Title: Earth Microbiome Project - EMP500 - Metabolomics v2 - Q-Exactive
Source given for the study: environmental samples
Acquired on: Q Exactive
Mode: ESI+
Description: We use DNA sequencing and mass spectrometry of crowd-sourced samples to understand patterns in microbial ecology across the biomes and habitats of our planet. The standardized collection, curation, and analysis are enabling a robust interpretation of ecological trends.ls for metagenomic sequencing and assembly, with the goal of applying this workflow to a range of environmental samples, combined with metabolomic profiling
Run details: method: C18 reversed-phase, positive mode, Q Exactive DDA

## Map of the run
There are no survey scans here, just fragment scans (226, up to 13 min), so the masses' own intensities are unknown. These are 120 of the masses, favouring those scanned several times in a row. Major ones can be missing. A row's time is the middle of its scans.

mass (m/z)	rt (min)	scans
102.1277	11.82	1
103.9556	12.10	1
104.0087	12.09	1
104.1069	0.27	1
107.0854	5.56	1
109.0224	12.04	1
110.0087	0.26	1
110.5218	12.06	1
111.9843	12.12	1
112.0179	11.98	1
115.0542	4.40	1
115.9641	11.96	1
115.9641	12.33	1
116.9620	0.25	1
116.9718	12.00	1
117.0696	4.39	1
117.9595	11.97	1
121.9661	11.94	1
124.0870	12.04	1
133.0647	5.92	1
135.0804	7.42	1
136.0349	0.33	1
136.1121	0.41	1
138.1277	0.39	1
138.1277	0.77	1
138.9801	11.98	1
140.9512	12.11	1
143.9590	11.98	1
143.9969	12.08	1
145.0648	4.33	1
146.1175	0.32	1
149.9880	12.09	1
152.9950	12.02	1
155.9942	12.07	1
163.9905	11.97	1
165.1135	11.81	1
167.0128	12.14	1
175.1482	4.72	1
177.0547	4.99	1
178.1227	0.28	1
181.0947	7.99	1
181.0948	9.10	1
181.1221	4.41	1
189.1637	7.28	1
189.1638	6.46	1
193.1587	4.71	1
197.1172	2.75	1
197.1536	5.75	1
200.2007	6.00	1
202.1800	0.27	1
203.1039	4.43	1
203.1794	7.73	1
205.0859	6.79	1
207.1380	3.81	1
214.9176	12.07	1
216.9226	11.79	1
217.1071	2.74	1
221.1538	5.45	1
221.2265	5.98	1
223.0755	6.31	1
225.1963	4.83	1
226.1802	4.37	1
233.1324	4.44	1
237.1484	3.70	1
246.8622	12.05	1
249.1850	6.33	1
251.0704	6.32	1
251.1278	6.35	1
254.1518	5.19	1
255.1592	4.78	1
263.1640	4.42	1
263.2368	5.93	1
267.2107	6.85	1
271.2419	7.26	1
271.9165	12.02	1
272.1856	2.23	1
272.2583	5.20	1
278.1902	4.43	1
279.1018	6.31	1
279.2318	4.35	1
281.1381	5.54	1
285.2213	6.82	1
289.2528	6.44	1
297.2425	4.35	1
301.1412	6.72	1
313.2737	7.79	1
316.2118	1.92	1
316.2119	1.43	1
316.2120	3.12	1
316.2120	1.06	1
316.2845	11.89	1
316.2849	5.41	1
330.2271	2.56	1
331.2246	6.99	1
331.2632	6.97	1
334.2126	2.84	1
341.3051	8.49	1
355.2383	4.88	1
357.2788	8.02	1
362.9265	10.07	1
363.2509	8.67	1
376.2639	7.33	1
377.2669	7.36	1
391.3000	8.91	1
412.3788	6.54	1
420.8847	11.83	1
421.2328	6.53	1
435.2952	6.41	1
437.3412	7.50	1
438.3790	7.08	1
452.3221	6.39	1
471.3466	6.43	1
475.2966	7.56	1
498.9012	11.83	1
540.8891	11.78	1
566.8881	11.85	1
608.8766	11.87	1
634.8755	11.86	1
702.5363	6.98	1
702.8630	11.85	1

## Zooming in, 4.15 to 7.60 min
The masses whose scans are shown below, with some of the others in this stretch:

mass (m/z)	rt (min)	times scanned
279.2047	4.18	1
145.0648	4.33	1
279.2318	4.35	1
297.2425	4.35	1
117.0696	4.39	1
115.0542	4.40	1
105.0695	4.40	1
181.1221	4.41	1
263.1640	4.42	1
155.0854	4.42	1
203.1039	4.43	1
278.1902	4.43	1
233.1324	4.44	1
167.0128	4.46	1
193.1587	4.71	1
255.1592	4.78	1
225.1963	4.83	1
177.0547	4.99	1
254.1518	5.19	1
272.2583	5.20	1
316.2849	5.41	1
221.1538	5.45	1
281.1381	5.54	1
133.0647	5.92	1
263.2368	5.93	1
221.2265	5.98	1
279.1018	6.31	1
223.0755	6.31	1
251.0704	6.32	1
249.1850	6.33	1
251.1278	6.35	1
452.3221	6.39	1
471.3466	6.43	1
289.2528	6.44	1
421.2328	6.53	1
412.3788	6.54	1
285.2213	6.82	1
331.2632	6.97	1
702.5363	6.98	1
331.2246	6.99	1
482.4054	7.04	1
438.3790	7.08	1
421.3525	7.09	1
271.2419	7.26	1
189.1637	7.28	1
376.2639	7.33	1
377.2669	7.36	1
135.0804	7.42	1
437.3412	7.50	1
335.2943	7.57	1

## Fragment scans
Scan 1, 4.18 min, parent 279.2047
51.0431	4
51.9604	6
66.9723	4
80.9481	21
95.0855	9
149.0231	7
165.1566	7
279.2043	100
Ion formula C14H28N2NaO2+; adduct and structure open. Another ion of the same compound would help confirm this.

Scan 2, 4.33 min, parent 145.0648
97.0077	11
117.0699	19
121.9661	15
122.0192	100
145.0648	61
Ion formula C10H9O+; adduct and structure open. Possibly formed in the source. Some main peaks are unassigned, so the spectrum may be mixed.

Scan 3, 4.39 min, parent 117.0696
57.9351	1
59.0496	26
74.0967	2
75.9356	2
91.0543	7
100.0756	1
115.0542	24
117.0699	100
Ion formula C9H9+; adduct and structure open. A better scan would help confirm this.

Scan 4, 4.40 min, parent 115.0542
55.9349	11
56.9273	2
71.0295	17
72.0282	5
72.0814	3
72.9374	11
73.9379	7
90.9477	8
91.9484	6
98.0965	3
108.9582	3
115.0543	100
Reads as inorganic or metal-containing ion. A better scan would help confirm this. Estimated probability 0.78.

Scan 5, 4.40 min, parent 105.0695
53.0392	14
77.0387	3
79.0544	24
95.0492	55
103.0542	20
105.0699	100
Ion formula C8H9+; adduct and structure open.

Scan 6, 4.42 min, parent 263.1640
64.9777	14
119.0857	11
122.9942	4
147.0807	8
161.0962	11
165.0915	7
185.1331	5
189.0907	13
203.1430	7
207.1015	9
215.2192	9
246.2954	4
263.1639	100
Fragments: 207.1015 C12H15O3+, 189.0907 C12H13O2+, 165.0915 C10H13O2+, 161.0962 C11H13O+, 147.0807 C10H11O+, 119.0857 C9H11+. Ion formula C16H23O3+; adduct and structure open. Estimated probability 1.00.

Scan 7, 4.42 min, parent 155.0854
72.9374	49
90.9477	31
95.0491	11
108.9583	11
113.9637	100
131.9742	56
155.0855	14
Ion formula probably C12H11+. Possibly formed in the source. Some main peaks are unassigned, so the spectrum may be mixed.

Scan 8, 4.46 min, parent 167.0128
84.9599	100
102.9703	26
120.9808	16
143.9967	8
Reads as inorganic or metal-containing ion. Estimated probability 0.80.

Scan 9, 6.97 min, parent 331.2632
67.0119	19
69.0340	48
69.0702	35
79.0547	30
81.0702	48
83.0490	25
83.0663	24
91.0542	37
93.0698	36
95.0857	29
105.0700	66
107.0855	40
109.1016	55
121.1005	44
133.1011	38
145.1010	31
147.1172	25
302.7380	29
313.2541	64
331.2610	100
Peaks explained: 109.1016 C8H13+, 105.0700 C8H9+, 81.0702 C6H9+. Ion formula C22H35O2+; adduct and structure open. Estimated probability 1.00.

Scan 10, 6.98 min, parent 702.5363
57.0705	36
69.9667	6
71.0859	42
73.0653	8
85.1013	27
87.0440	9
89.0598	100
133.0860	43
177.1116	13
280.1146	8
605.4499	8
Ion C35H76NO12+, likely [M+NH4]+ of C35H72O12; structure open. Estimated probability 0.94.

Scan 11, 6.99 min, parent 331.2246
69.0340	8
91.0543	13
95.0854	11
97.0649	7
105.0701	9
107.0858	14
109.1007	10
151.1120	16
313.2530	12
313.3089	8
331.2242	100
Ion formula C19H32NaO3+; adduct and structure open. Another ion of the same compound would help confirm this. Estimated probability 0.93.

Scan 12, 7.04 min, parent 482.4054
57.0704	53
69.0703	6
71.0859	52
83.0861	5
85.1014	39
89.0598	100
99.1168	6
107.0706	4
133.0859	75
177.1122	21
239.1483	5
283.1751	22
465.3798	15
Ion C25H56NO7+, likely [M+NH4]+ of C25H52O7; structure open. Estimated probability 0.99. Likely class: Organooxygen compounds.

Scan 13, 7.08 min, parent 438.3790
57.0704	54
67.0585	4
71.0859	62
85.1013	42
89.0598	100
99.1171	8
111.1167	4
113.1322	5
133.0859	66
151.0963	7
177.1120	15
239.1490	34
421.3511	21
Ion C23H52NO6+, likely [M+NH4]+ of C23H48O6; structure open. Estimated probability 0.98.

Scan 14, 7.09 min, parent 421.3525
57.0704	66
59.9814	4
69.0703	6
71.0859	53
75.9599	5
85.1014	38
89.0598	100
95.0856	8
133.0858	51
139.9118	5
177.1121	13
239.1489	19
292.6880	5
Elutes with scan 13, and together they fit one molecule, C23H48O6, as [M+NH4]+ there and [M+H]+ here. So this ion is probably C23H49O6+.

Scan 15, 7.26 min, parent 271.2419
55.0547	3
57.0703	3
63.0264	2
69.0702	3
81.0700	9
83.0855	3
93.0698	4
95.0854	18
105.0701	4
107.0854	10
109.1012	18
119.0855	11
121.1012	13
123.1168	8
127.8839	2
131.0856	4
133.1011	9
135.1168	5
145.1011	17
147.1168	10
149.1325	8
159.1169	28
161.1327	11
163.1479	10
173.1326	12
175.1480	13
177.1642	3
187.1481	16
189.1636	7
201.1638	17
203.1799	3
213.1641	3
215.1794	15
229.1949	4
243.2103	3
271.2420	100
Ion formula C20H31+; adduct and structure open. Estimated probability 1.00.

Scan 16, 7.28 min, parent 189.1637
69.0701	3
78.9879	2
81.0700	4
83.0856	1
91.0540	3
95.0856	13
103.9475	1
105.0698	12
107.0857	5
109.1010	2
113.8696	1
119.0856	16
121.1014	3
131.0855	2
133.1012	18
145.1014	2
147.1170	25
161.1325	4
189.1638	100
Ion formula C14H21+; adduct and structure open. Estimated probability 1.00.

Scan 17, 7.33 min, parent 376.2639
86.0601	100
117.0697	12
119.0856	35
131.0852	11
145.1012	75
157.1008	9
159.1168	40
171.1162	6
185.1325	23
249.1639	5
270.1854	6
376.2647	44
Ion formula probably C26H34NO+. Estimated probability 0.58.

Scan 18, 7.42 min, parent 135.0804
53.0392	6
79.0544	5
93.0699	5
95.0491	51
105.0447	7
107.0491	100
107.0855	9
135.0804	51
Fragment formulas: 107.0855 C8H11+, 107.0491 C7H7O+, 95.0491 C6H7O+. Ion formula C9H11O+; adduct and structure open. Estimated probability 1.00. Likely class: Phenol ethers.

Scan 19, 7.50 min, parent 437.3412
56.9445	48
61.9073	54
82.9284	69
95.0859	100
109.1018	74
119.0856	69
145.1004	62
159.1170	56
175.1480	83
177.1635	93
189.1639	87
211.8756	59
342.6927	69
Fragment formulas: 189.1639 C14H21+, 177.1635 C13H21+, 175.1480 C13H19+, 119.0856 C9H11+, 109.1018 C8H13+, 95.0859 C7H11+. Ion formula C30H45O2+; adduct and structure open. Estimated probability 0.92. Likely class: Prenol lipids.
Structure candidates, most likely first:
  Corosolic acid, CC1CCC2(C(=O)O)CCC3(C)C(=CCC4C5(C)CC(O)C(O)C(C)(C)C5CCC43C)C2C1C as [M+H-2H2O]+, p=0.09
  Maslinic acid, CC1(C)CCC2(C(=O)O)CCC3(C)C(=CCC4C5(C)CC(O)C(O)C(C)(C)C5CCC43C)C2C1 as [M+H-2H2O]+, p=0.05
  CC1C=CC2(C(=O)O)CCC3(C)C(=CCC4C5(C)CCC(O)C(C)(C)C5CCC43C)C2C1C as [M+H-H2O]+, p=0.04
  something else, p=0.82

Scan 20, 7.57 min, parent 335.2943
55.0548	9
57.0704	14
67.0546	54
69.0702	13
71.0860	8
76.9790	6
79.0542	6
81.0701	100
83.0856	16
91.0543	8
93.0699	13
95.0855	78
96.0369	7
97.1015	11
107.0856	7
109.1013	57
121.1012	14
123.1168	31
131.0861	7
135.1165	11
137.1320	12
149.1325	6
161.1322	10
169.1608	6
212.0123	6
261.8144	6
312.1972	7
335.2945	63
Ion formula C22H39O2+; adduct and structure open. Estimated probability 1.00.

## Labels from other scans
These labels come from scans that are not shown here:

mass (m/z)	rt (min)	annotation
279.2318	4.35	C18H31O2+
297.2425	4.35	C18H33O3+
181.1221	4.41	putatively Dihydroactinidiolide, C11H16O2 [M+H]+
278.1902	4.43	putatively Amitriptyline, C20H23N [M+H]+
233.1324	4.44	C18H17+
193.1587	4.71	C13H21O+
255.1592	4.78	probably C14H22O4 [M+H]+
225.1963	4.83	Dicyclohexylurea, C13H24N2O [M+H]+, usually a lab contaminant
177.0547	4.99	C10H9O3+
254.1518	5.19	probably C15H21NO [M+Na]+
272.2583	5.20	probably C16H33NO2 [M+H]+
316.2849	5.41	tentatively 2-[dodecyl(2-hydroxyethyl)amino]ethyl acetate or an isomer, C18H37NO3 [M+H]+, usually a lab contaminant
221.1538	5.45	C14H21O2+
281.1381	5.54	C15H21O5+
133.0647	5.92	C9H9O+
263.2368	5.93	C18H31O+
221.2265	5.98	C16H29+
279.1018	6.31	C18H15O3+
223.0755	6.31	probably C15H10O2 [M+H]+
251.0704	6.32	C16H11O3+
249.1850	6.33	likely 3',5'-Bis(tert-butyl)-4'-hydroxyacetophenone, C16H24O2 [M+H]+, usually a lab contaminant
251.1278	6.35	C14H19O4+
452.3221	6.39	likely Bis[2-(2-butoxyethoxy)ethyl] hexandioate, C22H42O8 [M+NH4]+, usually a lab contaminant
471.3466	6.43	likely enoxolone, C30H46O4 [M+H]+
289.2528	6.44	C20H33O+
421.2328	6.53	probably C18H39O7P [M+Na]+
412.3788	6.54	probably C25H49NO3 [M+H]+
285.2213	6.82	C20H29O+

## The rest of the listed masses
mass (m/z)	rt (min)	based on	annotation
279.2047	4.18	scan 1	probably C14H28N2NaO2+
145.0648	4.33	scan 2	probably C10H9O+ (the spectrum may be mixed)
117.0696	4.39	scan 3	probably C9H9+
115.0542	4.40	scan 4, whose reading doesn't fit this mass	unlabelled
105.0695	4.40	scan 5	probably C8H9+
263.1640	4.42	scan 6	C16H23O3+
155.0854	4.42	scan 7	tentatively C12H11+ (the spectrum may be mixed)
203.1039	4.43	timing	probably [M+Na]+ of the molecule that gives 181.1221 (putatively Dihydroactinidiolide)
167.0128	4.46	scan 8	probably an inorganic or metal-containing ion
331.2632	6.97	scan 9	C22H35O2+
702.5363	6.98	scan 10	probably C35H72O12 [M+NH4]+
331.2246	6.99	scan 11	probably C19H32NaO3+
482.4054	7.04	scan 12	probably C25H52O7 [M+NH4]+
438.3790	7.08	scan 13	probably C23H48O6 [M+NH4]+
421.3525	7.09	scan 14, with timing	probably [M+H]+ of the molecule that gives 438.3790 (C23H48O6)
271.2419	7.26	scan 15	C20H31+
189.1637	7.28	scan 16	C14H21+
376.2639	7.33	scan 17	tentatively C26H34NO+
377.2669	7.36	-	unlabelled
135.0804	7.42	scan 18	C9H11O+
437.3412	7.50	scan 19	C30H45O2+
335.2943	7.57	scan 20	C22H39O2+

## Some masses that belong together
- At 4.41 min, 2 masses probably come from one molecule, putatively Dihydroactinidiolide (C11H16O2): 181.1221 [M+H]+ and 203.1039 [M+Na]+.
- At 7.08 min, 2 masses probably come from one molecule, C23H48O6: 438.3790 [M+NH4]+ and 421.3525 [M+H]+.